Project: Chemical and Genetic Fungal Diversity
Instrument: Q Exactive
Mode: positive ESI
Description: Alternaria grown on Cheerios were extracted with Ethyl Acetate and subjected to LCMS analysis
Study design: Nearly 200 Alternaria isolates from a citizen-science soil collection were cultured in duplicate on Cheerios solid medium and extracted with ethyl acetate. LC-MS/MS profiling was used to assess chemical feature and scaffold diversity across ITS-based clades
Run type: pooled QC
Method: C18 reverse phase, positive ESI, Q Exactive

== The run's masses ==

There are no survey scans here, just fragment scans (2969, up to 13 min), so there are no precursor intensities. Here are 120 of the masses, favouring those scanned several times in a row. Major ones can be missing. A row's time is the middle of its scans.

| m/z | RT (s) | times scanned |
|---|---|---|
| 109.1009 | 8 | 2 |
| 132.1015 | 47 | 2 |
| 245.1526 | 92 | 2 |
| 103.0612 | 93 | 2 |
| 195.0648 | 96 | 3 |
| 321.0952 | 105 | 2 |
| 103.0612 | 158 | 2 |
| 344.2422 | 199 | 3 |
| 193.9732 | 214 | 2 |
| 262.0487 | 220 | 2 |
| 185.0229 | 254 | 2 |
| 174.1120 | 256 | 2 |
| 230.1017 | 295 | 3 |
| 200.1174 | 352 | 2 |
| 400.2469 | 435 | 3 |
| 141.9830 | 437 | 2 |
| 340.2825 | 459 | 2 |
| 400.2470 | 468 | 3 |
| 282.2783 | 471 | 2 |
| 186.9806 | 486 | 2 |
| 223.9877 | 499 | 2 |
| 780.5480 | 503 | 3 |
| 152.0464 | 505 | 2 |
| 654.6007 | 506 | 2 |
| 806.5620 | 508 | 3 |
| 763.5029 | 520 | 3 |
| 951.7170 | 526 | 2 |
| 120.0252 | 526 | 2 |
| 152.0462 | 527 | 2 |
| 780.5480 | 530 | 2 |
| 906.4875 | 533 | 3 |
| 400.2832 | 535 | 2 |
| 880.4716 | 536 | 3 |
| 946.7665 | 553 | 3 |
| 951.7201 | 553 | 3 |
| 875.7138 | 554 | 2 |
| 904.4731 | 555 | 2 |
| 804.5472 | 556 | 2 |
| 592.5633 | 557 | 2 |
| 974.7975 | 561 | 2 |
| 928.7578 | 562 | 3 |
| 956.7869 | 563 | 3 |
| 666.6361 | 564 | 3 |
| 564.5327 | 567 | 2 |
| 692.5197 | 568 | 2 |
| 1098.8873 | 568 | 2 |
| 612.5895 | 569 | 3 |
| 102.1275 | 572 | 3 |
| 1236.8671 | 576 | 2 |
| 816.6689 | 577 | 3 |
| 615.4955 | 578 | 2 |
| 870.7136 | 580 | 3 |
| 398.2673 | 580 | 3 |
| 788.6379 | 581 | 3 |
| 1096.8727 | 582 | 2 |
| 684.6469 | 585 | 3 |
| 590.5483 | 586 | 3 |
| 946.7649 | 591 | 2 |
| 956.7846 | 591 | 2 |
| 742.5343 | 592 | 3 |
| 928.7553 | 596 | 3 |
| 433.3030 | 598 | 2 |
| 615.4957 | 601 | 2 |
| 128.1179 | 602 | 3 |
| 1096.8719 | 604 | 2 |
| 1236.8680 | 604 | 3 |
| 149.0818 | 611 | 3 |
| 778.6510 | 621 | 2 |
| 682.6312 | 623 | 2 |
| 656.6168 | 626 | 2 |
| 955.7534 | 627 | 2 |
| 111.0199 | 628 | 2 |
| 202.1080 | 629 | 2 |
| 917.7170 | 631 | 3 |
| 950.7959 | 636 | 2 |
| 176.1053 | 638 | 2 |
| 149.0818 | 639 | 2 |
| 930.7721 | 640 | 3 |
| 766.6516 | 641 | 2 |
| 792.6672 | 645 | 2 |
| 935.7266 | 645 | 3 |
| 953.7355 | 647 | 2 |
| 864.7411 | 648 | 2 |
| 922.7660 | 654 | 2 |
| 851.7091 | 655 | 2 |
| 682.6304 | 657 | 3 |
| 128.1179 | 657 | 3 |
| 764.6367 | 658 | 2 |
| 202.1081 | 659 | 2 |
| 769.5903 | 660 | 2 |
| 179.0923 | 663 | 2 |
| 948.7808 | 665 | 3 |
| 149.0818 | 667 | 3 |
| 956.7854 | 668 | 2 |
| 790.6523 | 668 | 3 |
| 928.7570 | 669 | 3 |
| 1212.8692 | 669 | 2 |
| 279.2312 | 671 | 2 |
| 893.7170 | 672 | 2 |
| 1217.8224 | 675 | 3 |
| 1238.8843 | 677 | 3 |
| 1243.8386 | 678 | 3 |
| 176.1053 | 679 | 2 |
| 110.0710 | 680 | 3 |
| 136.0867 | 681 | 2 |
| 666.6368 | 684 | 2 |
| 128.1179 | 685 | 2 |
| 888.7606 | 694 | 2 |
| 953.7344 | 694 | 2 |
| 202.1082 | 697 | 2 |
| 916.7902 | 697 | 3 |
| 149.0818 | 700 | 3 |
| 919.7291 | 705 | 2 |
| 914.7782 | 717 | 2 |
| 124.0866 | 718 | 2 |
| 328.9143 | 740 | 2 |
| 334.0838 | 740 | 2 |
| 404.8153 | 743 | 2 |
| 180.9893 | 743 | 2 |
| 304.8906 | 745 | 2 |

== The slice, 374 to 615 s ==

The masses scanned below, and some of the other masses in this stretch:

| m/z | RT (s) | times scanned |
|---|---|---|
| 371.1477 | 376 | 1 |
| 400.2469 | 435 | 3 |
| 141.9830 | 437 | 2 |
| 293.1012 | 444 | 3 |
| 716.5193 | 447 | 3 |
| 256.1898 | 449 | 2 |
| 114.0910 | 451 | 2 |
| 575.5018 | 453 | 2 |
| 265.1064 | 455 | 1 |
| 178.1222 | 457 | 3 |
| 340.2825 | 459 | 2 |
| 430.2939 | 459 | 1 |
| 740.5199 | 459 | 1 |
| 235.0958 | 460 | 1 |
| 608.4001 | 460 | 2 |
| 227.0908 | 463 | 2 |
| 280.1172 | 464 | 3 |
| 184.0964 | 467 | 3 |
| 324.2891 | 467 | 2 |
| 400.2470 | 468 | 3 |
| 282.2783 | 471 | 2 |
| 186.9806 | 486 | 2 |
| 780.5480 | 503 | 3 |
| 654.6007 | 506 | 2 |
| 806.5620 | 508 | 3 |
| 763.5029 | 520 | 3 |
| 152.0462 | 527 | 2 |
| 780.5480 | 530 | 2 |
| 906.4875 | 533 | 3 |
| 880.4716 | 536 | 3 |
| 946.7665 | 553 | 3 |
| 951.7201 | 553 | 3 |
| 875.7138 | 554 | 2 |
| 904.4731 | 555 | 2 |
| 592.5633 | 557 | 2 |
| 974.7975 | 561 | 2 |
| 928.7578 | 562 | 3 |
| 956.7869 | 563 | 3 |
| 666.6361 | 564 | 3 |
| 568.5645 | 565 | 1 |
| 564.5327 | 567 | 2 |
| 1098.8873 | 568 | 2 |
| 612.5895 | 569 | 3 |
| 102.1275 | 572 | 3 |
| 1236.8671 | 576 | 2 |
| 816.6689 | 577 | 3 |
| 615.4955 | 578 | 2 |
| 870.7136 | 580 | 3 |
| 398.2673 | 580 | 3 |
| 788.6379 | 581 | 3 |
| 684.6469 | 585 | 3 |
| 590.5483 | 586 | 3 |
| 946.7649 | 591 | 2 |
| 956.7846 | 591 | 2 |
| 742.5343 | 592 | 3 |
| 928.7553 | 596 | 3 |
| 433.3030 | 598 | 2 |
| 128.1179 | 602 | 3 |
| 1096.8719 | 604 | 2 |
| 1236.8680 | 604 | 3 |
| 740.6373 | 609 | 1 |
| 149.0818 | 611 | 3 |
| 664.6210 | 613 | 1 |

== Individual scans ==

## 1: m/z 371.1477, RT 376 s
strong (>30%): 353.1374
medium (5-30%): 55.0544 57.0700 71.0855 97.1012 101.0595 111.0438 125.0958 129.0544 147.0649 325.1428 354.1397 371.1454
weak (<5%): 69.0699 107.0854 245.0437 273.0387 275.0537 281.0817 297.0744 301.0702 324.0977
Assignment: Ion formula C21H23O6+; adduct and structure open.
Peak formulas, by exact mass: 55.0544 C4H7+ | 57.0700 C4H9+ | 71.0855 C5H11+ | 97.1012 C7H13+ | 101.0595 C5H9O2+ | 111.0438 C6H7O2+ | 125.0958 C8H13O+ | 129.0544 C6H9O3+ | 147.0649 C6H11O4+ | 325.1428 C20H21O4+ (CH2O2 lost) | 353.1374 C21H21O5+ (H2O lost) | 371.1454 C21H23O6+ (precursor)

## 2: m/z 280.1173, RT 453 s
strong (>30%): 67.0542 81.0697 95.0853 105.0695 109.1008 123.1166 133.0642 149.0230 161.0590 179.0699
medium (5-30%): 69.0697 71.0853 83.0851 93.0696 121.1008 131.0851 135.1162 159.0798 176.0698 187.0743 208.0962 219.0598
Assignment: Best ion formula, uncertain: C14H18NO5+.
Peak formulas, by exact mass: 67.0542 C5H7+ | 69.0697 C5H9+ | 71.0853 C5H11+ | 81.0697 C6H9+ | 83.0851 C6H11+ | 93.0696 C7H9+ | 95.0853 C7H11+ | 105.0695 C8H9+ | 109.1008 C8H13+ | 121.1008 C9H13+ | 123.1166 C9H15+ | 131.0851 C10H11+ | 133.0642 C9H9O+ | 135.1162 C10H15+ | 149.0230 C8H5O3+ | 159.0798 C11H11O+ | 161.0590 C10H9O2+ | 176.0698 C10H10NO2+ | 179.0699 C10H11O3+ | 187.0743 C12H11O2+ (C2H7NO3 lost) | 208.0962 C11H14NO3+ (C3H4O2 lost)
Ranked candidates for C14H17NO5 [M+H]+: C=C1C(O)C2(C(=O)N1OC)C(=CCC)C=CC(=O)C2O 0.21 | none of these 0.79

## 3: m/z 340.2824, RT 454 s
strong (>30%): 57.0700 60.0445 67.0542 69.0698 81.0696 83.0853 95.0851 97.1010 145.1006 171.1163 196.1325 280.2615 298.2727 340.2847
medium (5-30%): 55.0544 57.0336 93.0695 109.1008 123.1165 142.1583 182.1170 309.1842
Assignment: Ion formula C20H38NO3+; adduct and structure open.
Peak formulas, by exact mass: 55.0544 C4H7+ | 57.0336 C3H5O+ | 57.0700 C4H9+ | 60.0445 C2H6NO+ | 67.0542 C5H7+ | 69.0698 C5H9+ | 81.0696 C6H9+ | 83.0853 C6H11+ | 93.0695 C7H9+ | 95.0851 C7H11+ | 97.1010 C7H13+ | 109.1008 C8H13+ | 123.1165 C9H15+ | 142.1583 C9H20N+ | 145.1006 C11H13+ | 171.1163 C13H15+ | 182.1170 C10H16NO2+ | 196.1325 C11H18NO2+ | 298.2727 C18H36NO2+ (C2H2O lost) | 340.2847 C20H38NO3+ (precursor)

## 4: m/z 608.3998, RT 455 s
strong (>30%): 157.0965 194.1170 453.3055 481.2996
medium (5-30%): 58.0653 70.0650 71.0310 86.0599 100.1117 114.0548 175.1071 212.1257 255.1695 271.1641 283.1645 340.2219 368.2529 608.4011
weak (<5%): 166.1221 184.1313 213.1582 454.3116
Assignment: Likely formula C31H53N5O7 ([M+H]+, ion C31H54N5O7+). Class: Peptidomimetics.
Peak formulas, by exact mass: 58.0653 C3H8N+ | 70.0650 C4H8N+ | 86.0599 C4H8NO+ | 100.1117 C6H14N+ | 114.0548 C5H8NO2+ | 157.0965 C7H13N2O2+ | 166.1221 C10H16NO+ | 175.1071 C7H15N2O3+ | 194.1170 C11H16NO2+ | 255.1695 C13H23N2O3+ | 271.1641 C13H23N2O4+ | 283.1645 C14H23N2O4+ | 340.2219 C17H30N3O4+ | 368.2529 C19H34N3O4+ | 453.3055 C23H41N4O5+ | 481.2996 C24H41N4O6+ | 608.4011 C31H54N5O7+ (precursor)
Ranked candidates for C31H53N5O7 [M+H]+: CCC(C)C1NC(=O)C2CCCN2C(=O)C(C(C)CC)OC(=O)CCNC(=O)C(C)N(C)C(=O)C(C(C)CC)N(C)C1=O 0.07 | CCC(C)C1N=C(O)C2CCCN2C(=O)C(CC(C)C)OC(=O)CCN=C(O)C(C)N(C)C(=O)C(C(C)CC)N(C)C1=O 0.06 | none of these 0.87

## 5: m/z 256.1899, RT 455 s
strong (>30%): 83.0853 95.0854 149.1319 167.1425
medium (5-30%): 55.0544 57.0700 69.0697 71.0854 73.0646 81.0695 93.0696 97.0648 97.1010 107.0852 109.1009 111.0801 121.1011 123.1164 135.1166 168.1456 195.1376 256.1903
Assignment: Ion formula C14H26NO3+; adduct and structure open.
Peak formulas, by exact mass: 55.0544 C4H7+ | 57.0700 C4H9+ | 69.0697 C5H9+ | 71.0854 C5H11+ | 73.0646 C4H9O+ | 81.0695 C6H9+ | 83.0853 C6H11+ | 93.0696 C7H9+ | 95.0854 C7H11+ | 97.0648 C6H9O+ | 97.1010 C7H13+ | 107.0852 C8H11+ | 109.1009 C8H13+ | 111.0801 C7H11O+ | 121.1011 C9H13+ | 123.1164 C9H15+ | 135.1166 C10H15+ | 149.1319 C11H17+ | 167.1425 C11H19O+ (C3H7NO2 lost) | 195.1376 C12H19O2+ (C2H7NO lost) | 256.1903 C14H26NO3+ (precursor)

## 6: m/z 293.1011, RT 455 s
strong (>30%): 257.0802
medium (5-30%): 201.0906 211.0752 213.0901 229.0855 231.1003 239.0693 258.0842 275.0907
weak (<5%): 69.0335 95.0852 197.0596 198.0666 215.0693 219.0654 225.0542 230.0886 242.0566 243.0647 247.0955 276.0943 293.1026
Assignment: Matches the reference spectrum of Altenuene. Formula C15H16O6, ion [M+H]+, structure O=C1OC2(C)CC(O)C(O)C=C2c2cc(OC)cc(O)c21. Class: Organoheterocyclic compounds / Benzopyrans.
Peak formulas, by exact mass: 69.0335 C4H5O+ | 197.0596 C13H9O2+ | 201.0906 C13H13O2+ (C2H4O4 lost) | 211.0752 C14H11O2+ | 213.0901 C14H13O2+ (CH4O4 lost) | 215.0693 C13H11O3+ (C2H6O3 lost) | 225.0542 C14H9O3+ | 229.0855 C14H13O3+ (CH2O2 + H2O lost) | 231.1003 C14H15O3+ (CH2O3 lost) | 239.0693 C15H11O3+ (3 H2O lost) | 257.0802 C15H13O4+ (2 H2O lost) | 275.0907 C15H15O5+ (H2O lost) | 293.1026 C15H17O6+ (precursor)

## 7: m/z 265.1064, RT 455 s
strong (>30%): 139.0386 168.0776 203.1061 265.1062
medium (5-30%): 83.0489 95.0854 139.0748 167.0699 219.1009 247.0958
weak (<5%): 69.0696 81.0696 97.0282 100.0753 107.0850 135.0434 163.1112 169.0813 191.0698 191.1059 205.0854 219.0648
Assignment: Ion formula C14H17O5+; adduct and structure open.
Peak formulas, by exact mass: 69.0696 C5H9+ | 83.0489 C5H7O+ | 95.0854 C7H11+ | 97.0282 C5H5O2+ | 139.0386 C7H7O3+ | 139.0748 C8H11O2+ | 167.0699 C9H11O3+ (C5H6O2 lost) | 168.0776 C9H12O3+• | 191.0698 C11H11O3+ (C3H6O2 lost) | 191.1059 C12H15O2+ (C2H2O3 lost) | 203.1061 C13H15O2+ (CH2O3 lost) | 219.0648 C12H11O4+ (C2H6O lost) | 219.1009 C13H15O3+ (CH2O2 lost) | 247.0958 C14H15O4+ (H2O lost) | 265.1062 C14H17O5+ (precursor)

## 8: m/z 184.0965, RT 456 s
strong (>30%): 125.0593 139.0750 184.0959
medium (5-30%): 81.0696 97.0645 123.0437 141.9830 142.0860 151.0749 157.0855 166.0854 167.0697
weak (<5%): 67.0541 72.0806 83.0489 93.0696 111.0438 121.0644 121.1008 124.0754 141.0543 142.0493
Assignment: Ion formula C9H14NO3+; adduct and structure open.
Peak formulas, by exact mass: 67.0541 C5H7+ | 72.0806 C4H10N+ | 81.0696 C6H9+ | 83.0489 C5H7O+ | 93.0696 C7H9+ (C2H5NO3 lost) | 97.0645 C6H9O+ (C3H5NO2 lost) | 111.0438 C6H7O2+ (C3H7NO lost) | 121.0644 C8H9O+ (CH5NO2 lost) | 123.0437 C7H7O2+ (C2H7NO lost) | 124.0754 C7H10NO+ (C2H4O2 lost) | 125.0593 C7H9O2+ (C2H5NO lost) | 139.0750 C8H11O2+ (CH3NO lost) | 141.0543 C7H9O3+ (C2H5N lost) | 142.0493 C6H8NO3+ (C3H6 lost) | 142.0860 C7H12NO2+ (C2H2O lost) | 157.0855 C8H13O3+ (HCN lost) | 166.0854 C9H12NO2+ (H2O lost) | 167.0697 C9H11O3+ (NH3 lost) | 184.0959 C9H14NO3+ (precursor)

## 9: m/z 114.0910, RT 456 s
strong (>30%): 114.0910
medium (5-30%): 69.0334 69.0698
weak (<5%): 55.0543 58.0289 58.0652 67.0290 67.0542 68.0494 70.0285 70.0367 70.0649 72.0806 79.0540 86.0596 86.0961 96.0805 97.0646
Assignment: Ion formula C6H12NO+; adduct and structure open.
Peak formulas, by exact mass: 55.0543 C4H7+ (C2H5NO lost) | 58.0289 C2H4NO+ (C4H8 lost) | 58.0652 C3H8N+ (C3H4O lost) | 68.0494 C4H6N+ (C2H6O lost) | 69.0334 C4H5O+ (C2H7N lost) | 69.0698 C5H9+ (CH3NO lost) | 70.0285 C3H4NO+ (C3H8 lost) | 70.0649 C4H8N+ (C2H4O lost) | 72.0806 C4H10N+ (C2H2O lost) | 79.0540 C6H7+ (H2O + NH3 lost) | 86.0596 C4H8NO+ (C2H4 lost) | 86.0961 C5H12N+ (CO lost) | 96.0805 C6H10N+ (H2O lost) | 97.0646 C6H9O+ (NH3 lost) | 114.0910 C6H12NO+ (precursor)

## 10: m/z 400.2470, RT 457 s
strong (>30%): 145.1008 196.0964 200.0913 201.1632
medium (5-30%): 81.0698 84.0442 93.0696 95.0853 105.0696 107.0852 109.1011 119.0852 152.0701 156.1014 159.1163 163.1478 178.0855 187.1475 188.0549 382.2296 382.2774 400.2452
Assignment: Likely formula C24H33NO4 ([M+H]+, ion C24H34NO4+).
Peak formulas, by exact mass: 81.0698 C6H9+ | 84.0442 C4H6NO+ | 93.0696 C7H9+ | 95.0853 C7H11+ | 105.0696 C8H9+ | 107.0852 C8H11+ | 109.1011 C8H13+ | 119.0852 C9H11+ | 145.1008 C11H13+ | 152.0701 C8H10NO2+ | 156.1014 C8H14NO2+ | 159.1163 C12H15+ | 163.1478 C12H19+ | 178.0855 C10H12NO2+ | 187.1475 C14H19+ | 196.0964 C10H14NO3+ | 200.0913 C9H14NO4+ | 201.1632 C15H21+ | 400.2452 C24H34NO4+ (precursor)
Ranked candidates for C24H33NO4 [M+H]+: CC=CC=CC1C=CC2CC(C)CCC2C1(C)C(=O)C1C(=O)NC(C(C)O)C1=O 0.17 | CC=CC=CC1C=CC2CC(C)CCC2C1(C)C(=O)C1=C(O)C(CO)N(C)C1=O (in silico) 0.07 | none of these 0.76

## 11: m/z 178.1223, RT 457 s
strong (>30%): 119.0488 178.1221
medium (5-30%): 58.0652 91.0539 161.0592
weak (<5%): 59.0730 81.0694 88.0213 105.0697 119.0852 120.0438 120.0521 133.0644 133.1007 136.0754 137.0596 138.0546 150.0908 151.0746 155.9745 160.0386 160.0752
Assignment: Ion formula C11H16NO+; adduct and structure open.
Peak formulas, by exact mass: 58.0652 C3H8N+ | 91.0539 C7H7+ (C4H9NO lost) | 105.0697 C8H9+ (C3H7NO lost) | 119.0488 C8H7O+ (C3H9N lost) | 133.0644 C9H9O+ (C2H7N lost) | 133.1007 C10H13+ (CH3NO lost) | 136.0754 C8H10NO+ (C3H6 lost) | 150.0908 C9H12NO+ (C2H4 lost) | 178.1221 C11H16NO+ (precursor)
Ranked candidates for C11H16NO [M]+: (2-formylphenyl)methyl-trimethylazanium, C[N+](C)(C)Cc1ccccc1C=O 0.25 | trimethyl(phenacyl)azanium, C[N+](C)(C)CC(=O)c1ccccc1 0.04 | (3-formylphenyl)methyl-trimethylazanium, C[N+](C)(C)Cc1cccc(C=O)c1 0.03 | none of these 0.68

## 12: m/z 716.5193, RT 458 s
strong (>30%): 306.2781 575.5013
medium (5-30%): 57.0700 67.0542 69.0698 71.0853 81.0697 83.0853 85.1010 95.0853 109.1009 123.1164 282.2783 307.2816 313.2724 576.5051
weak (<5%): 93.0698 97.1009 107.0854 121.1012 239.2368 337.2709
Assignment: PE 34:2, C39H74NO8P, [M+H]+; phosphatidylethanolamine by its class-specific fragments. Sum composition; the individual chains are not resolved.
Peak formulas, by exact mass: 57.0700 C4H9+ | 67.0542 C5H7+ | 69.0698 C5H9+ | 71.0853 C5H11+ | 81.0697 C6H9+ | 83.0853 C6H11+ | 85.1010 C6H13+ | 93.0698 C7H9+ | 95.0853 C7H11+ | 97.1009 C7H13+ | 109.1009 C8H13+ | 123.1164 C9H15+ | 282.2783 C18H36NO+ | 306.2781 C20H36NO+ | 313.2724 C19H37O3+ | 575.5013 C37H67O4+

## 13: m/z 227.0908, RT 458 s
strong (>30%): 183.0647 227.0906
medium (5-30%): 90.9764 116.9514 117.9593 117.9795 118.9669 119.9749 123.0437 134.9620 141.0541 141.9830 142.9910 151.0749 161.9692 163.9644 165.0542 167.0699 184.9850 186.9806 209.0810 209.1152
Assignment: Likely formula C11H14O5 ([M+H]+, ion C11H15O5+).
Peak formulas, by exact mass: 123.0437 C7H7O2+ | 141.0541 C7H9O3+ (C4H6O2 lost) | 151.0749 C9H11O2+ (C2H4O3 lost) | 165.0542 C9H9O3+ (C2H6O2 lost) | 167.0699 C9H11O3+ (C2H4O2 lost) | 183.0647 C9H11O4+ (C2H4O lost) | 209.0810 C11H13O4+ (H2O lost) | 227.0906 C11H15O5+ (precursor)
Ranked candidates for C11H14O5 [M+H]+: pyrenocine B, COc1cc(=O)oc(C)c1C(=O)CC(C)O 0.26 | Cc1c(O)c2c(oc1=O)C(C)(O)C(C)OC2 0.06 | 1-(3-acetyl-5-methoxyfuran-2-yl)-3-hydroxybutan-1-one, COc1cc(C(C)=O)c(C(=O)CC(C)O)o1 0.05 | Isochlamydosporol, COc1cc(=O)oc2c1C(O)OC(C)C2C 0.04 | none of these 0.59

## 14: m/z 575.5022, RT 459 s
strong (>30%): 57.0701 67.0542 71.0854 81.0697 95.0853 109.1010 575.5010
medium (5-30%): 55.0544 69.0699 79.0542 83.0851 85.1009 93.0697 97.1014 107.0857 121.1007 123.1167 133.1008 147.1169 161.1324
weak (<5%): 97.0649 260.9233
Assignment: Ion formula C37H67O4+; adduct and structure open. Class: Glycerolipids.
Peak formulas, by exact mass: 55.0544 C4H7+ | 57.0701 C4H9+ | 67.0542 C5H7+ | 69.0699 C5H9+ | 71.0854 C5H11+ | 79.0542 C6H7+ | 81.0697 C6H9+ | 83.0851 C6H11+ | 85.1009 C6H13+ | 93.0697 C7H9+ | 95.0853 C7H11+ | 97.0649 C6H9O+ | 97.1014 C7H13+ | 107.0857 C8H11+ | 109.1010 C8H13+ | 121.1007 C9H13+ | 123.1167 C9H15+ | 133.1008 C10H13+ | 147.1169 C11H15+ | 161.1324 C12H17+ | 575.5010 C37H67O4+ (precursor)

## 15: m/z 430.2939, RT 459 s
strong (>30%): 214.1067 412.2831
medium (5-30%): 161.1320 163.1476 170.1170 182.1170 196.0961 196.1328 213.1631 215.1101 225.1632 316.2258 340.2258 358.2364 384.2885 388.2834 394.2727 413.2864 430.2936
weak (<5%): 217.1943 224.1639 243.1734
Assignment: C26H39NO4, [M+H]+, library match (level 2). SMILES CCC(C)c1c(O)c(C(=O)C2C3C(C)CC(C)CC3C=CC2C2(C)OC2C)c(O)n1C.
Peak formulas, by exact mass: 161.1320 C12H17+ | 163.1476 C12H19+ | 170.1170 C9H16NO2+ | 182.1170 C10H16NO2+ | 196.0961 C10H14NO3+ | 196.1328 C11H18NO2+ | 213.1631 C16H21+ | 214.1067 C10H16NO4+ | 217.1943 C16H25+ | 224.1639 C13H22NO2+ | 225.1632 C17H21+ | 243.1734 C17H23O+ | 316.2258 C20H30NO2+ | 340.2258 C22H30NO2+ (C4H10O2 lost) | 358.2364 C22H32NO3+ (C4H8O lost) | 384.2885 C25H38NO2+ (CH2O2 lost) | 388.2834 C24H38NO3+ (C2H2O lost) | 394.2727 C26H36NO2+ (2 H2O lost) | 412.2831 C26H38NO3+ (H2O lost) | 430.2936 C26H40NO4+ (precursor)

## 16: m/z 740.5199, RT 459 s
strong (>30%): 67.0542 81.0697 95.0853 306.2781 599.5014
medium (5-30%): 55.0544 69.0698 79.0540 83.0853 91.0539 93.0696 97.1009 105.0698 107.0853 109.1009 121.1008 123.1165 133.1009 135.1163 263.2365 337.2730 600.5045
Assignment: Lipid: PE 36:4 (C41H74NO8P, [M+H]+).
Peak formulas, by exact mass: 55.0544 C4H7+ | 67.0542 C5H7+ | 69.0698 C5H9+ | 79.0540 C6H7+ | 81.0697 C6H9+ | 83.0853 C6H11+ | 91.0539 C7H7+ | 93.0696 C7H9+ | 95.0853 C7H11+ | 97.1009 C7H13+ | 105.0698 C8H9+ | 107.0853 C8H11+ | 109.1009 C8H13+ | 121.1008 C9H13+ | 123.1165 C9H15+ | 133.1009 C10H13+ | 135.1163 C10H15+ | 263.2365 C18H31O+ | 306.2781 C20H36NO+ | 337.2730 C21H37O3+ | 599.5014 C39H67O4+

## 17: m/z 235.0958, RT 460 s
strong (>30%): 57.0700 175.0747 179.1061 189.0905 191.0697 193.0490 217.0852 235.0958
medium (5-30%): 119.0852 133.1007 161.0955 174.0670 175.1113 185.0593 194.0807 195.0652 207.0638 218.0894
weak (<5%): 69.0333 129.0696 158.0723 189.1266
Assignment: Ion formula C13H15O4+; adduct and structure open.
Peak formulas, by exact mass: 57.0700 C4H9+ | 69.0333 C4H5O+ | 119.0852 C9H11+ | 129.0696 C10H9+ | 133.1007 C10H13+ | 161.0955 C11H13O+ (C2H2O3 lost) | 174.0670 C11H10O2+• | 175.0747 C11H11O2+ (C2H4O2 lost) | 179.1061 C11H15O2+ (C2O2 lost) | 185.0593 C12H9O2+ | 189.0905 C12H13O2+ (CH2O2 lost) | 191.0697 C11H11O3+ (C2H4O lost) | 193.0490 C10H9O4+ (C3H6 lost) | 195.0652 C10H11O4+ (C3H4 lost) | 207.0638 C11H11O4+ (C2H4 lost) | 217.0852 C13H13O3+ (H2O lost) | 235.0958 C13H15O4+ (precursor)

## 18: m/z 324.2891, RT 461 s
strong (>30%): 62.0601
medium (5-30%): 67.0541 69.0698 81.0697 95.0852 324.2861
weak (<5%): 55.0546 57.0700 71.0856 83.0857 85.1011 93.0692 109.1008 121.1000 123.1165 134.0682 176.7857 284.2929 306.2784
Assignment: Lipid NAE 18:2 (C20H37NO2, [M+H]+); chains and positions are not fixed.
Peak formulas, by exact mass: 62.0601 C2H8NO+ | 67.0541 C5H7+ | 69.0698 C5H9+ | 81.0697 C6H9+ | 95.0852 C7H11+ | 109.1008 C8H13+ | 306.2784 C20H36NO+ (H2O lost) | 324.2861 C20H38NO2+ (precursor)

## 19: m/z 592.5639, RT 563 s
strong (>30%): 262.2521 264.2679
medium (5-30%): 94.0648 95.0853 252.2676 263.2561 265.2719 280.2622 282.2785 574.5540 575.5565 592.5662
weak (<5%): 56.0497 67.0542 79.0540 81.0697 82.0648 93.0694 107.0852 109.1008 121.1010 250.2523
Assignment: [M+H]+ of Cer 38:2;O2, C38H73NO3 (rule-based lipid annotation). Sum composition; the individual chains are not resolved.
Peak formulas, by exact mass: 56.0497 C3H6N+ | 67.0542 C5H7+ | 81.0697 C6H9+ | 82.0648 C5H8N+ | 93.0694 C7H9+ | 94.0648 C6H8N+ | 95.0853 C7H11+ | 121.1010 C9H13+ | 250.2523 C17H32N+ | 252.2676 C17H34N+ | 262.2521 C18H32N+ | 264.2679 C18H34N+ | 280.2622 C18H34NO+ | 282.2785 C18H36NO+ | 574.5540 C38H72NO2+ (H2O lost) | 592.5662 C38H74NO3+ (precursor)

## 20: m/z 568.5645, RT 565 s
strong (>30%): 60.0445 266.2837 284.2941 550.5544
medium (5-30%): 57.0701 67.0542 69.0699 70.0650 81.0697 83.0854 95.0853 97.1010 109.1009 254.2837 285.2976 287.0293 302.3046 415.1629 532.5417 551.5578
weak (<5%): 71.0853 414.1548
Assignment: C36H73NO3, [M+H]+: Cer 36:0;O2 or an isomer (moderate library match). (ceramide).
Peak formulas, by exact mass: 95.0853 C7H11+ | 97.1010 C7H13+ | 109.1009 C8H13+ | 254.2837 C17H36N+ | 266.2837 C18H36N+ | 284.2941 C18H38NO+ | 302.3046 C18H40NO2+ | 550.5544 C36H72NO2+ (H2O lost)

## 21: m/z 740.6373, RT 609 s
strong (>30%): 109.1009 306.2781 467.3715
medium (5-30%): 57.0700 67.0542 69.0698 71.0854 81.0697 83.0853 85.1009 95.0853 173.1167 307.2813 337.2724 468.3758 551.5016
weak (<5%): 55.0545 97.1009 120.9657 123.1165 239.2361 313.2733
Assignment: Ion formula C44H86NO7+; adduct and structure open. Class: Glycerolipids.
Peak formulas, by exact mass: 57.0700 C4H9+ | 67.0542 C5H7+ | 69.0698 C5H9+ | 71.0854 C5H11+ | 81.0697 C6H9+ | 83.0853 C6H11+ | 85.1009 C6H13+ | 95.0853 C7H11+ | 109.1009 C8H13+ | 173.1167 C9H17O3+ | 306.2781 C20H36NO+ | 337.2724 C21H37O3+ | 467.3715 C28H51O5+ | 551.5016 C35H67O4+

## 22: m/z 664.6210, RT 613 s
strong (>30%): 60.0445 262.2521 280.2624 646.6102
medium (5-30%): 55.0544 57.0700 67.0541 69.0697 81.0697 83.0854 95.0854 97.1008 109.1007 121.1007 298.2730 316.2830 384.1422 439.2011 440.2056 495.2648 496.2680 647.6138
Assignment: Ion formula C42H82NO4+; adduct and structure open. Class: Sphingolipids.
Peak formulas, by exact mass: 55.0544 C4H7+ | 57.0700 C4H9+ | 60.0445 C2H6NO+ | 67.0541 C5H7+ | 69.0697 C5H9+ | 81.0697 C6H9+ | 83.0854 C6H11+ | 95.0854 C7H11+ | 97.1008 C7H13+ | 109.1007 C8H13+ | 121.1007 C9H13+ | 262.2521 C18H32N+ | 280.2624 C18H34NO+ | 298.2730 C18H36NO2+ | 316.2830 C18H38NO3+ | 646.6102 C42H80NO3+ (H2O lost)

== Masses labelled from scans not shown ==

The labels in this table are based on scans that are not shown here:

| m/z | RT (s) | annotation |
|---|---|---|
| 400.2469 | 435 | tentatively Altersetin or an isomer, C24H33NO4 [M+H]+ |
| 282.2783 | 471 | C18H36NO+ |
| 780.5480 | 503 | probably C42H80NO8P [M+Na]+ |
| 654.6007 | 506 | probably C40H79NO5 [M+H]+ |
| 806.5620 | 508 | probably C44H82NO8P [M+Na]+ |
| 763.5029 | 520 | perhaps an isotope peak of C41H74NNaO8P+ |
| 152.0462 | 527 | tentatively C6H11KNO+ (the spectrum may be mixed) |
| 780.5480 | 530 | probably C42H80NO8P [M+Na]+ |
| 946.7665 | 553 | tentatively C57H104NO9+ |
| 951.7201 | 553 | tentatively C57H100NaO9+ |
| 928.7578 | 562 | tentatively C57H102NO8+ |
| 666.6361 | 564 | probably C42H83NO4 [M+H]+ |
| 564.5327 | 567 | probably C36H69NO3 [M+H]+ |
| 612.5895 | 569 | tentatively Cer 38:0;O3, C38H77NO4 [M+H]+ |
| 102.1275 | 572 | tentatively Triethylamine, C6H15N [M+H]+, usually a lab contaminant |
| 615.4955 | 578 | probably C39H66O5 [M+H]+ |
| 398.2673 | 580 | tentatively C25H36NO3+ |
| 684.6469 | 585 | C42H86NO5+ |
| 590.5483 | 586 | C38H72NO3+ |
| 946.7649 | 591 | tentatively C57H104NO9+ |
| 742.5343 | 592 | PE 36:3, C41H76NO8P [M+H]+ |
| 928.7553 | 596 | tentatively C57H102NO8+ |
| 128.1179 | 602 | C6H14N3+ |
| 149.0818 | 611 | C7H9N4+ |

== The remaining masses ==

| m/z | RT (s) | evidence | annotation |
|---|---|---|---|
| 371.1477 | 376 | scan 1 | C21H23O6+ |
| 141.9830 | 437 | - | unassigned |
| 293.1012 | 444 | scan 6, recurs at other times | putatively Altenuene, C15H16O6 [M+H]+ (perhaps background, or a peak's tail) |
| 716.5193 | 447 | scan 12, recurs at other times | PE 34:2, C39H74NO8P [M+H]+ (perhaps background, or a peak's tail) |
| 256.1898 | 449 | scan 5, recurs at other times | C14H26NO3+ (perhaps background, or a peak's tail) |
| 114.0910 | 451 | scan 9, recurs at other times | C6H12NO+ (perhaps background, or a peak's tail) |
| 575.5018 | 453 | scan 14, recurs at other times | C37H67O4+ (perhaps background, or a peak's tail) |
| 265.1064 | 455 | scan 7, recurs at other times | C14H17O5+ (perhaps background, or a peak's tail) |
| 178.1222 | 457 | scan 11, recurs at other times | C11H16NO+ (perhaps background, or a peak's tail) |
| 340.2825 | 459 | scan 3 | C20H38NO3+ |
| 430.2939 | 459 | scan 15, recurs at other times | putatively CCC(C)c1c(O)c(C(=O)C2C3C(C)CC(C)CC3C=CC2C2(C)OC2C)c(O)n1C, C26H39NO4 [M+H]+ (perhaps background, or a peak's tail) |
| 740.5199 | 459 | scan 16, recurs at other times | PE 36:4, C41H74NO8P [M+H]+ (perhaps background, or a peak's tail) |
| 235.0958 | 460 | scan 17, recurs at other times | C13H15O4+ (perhaps background, or a peak's tail) |
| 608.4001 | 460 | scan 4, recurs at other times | probably C31H53N5O7 [M+H]+ (perhaps background, or a peak's tail) |
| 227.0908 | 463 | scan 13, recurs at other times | probably C11H14O5 [M+H]+ (perhaps background, or a peak's tail) |
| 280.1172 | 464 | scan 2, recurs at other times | tentatively C14H18NO5+ (perhaps background, or a peak's tail) |
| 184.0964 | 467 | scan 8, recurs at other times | C9H14NO3+ (perhaps background, or a peak's tail) |
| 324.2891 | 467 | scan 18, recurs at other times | NAE 18:2, C20H37NO2 [M+H]+ (perhaps background, or a peak's tail) |
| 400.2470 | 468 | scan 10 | probably C24H33NO4 [M+H]+ |
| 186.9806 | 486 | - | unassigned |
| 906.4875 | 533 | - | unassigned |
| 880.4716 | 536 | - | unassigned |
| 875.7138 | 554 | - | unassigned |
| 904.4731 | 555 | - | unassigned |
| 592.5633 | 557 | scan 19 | Cer 38:2;O2, C38H73NO3 [M+H]+ |
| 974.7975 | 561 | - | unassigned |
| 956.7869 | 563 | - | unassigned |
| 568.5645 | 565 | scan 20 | tentatively Cer 36:0;O2 or an isomer, C36H73NO3 [M+H]+ |
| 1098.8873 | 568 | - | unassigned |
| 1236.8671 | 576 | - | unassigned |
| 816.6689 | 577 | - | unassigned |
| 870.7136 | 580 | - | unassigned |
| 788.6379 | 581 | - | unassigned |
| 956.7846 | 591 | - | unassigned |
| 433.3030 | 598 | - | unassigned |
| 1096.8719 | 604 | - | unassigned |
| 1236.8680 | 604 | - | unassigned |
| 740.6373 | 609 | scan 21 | C44H86NO7+ |
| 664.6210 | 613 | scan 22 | C42H82NO4+ |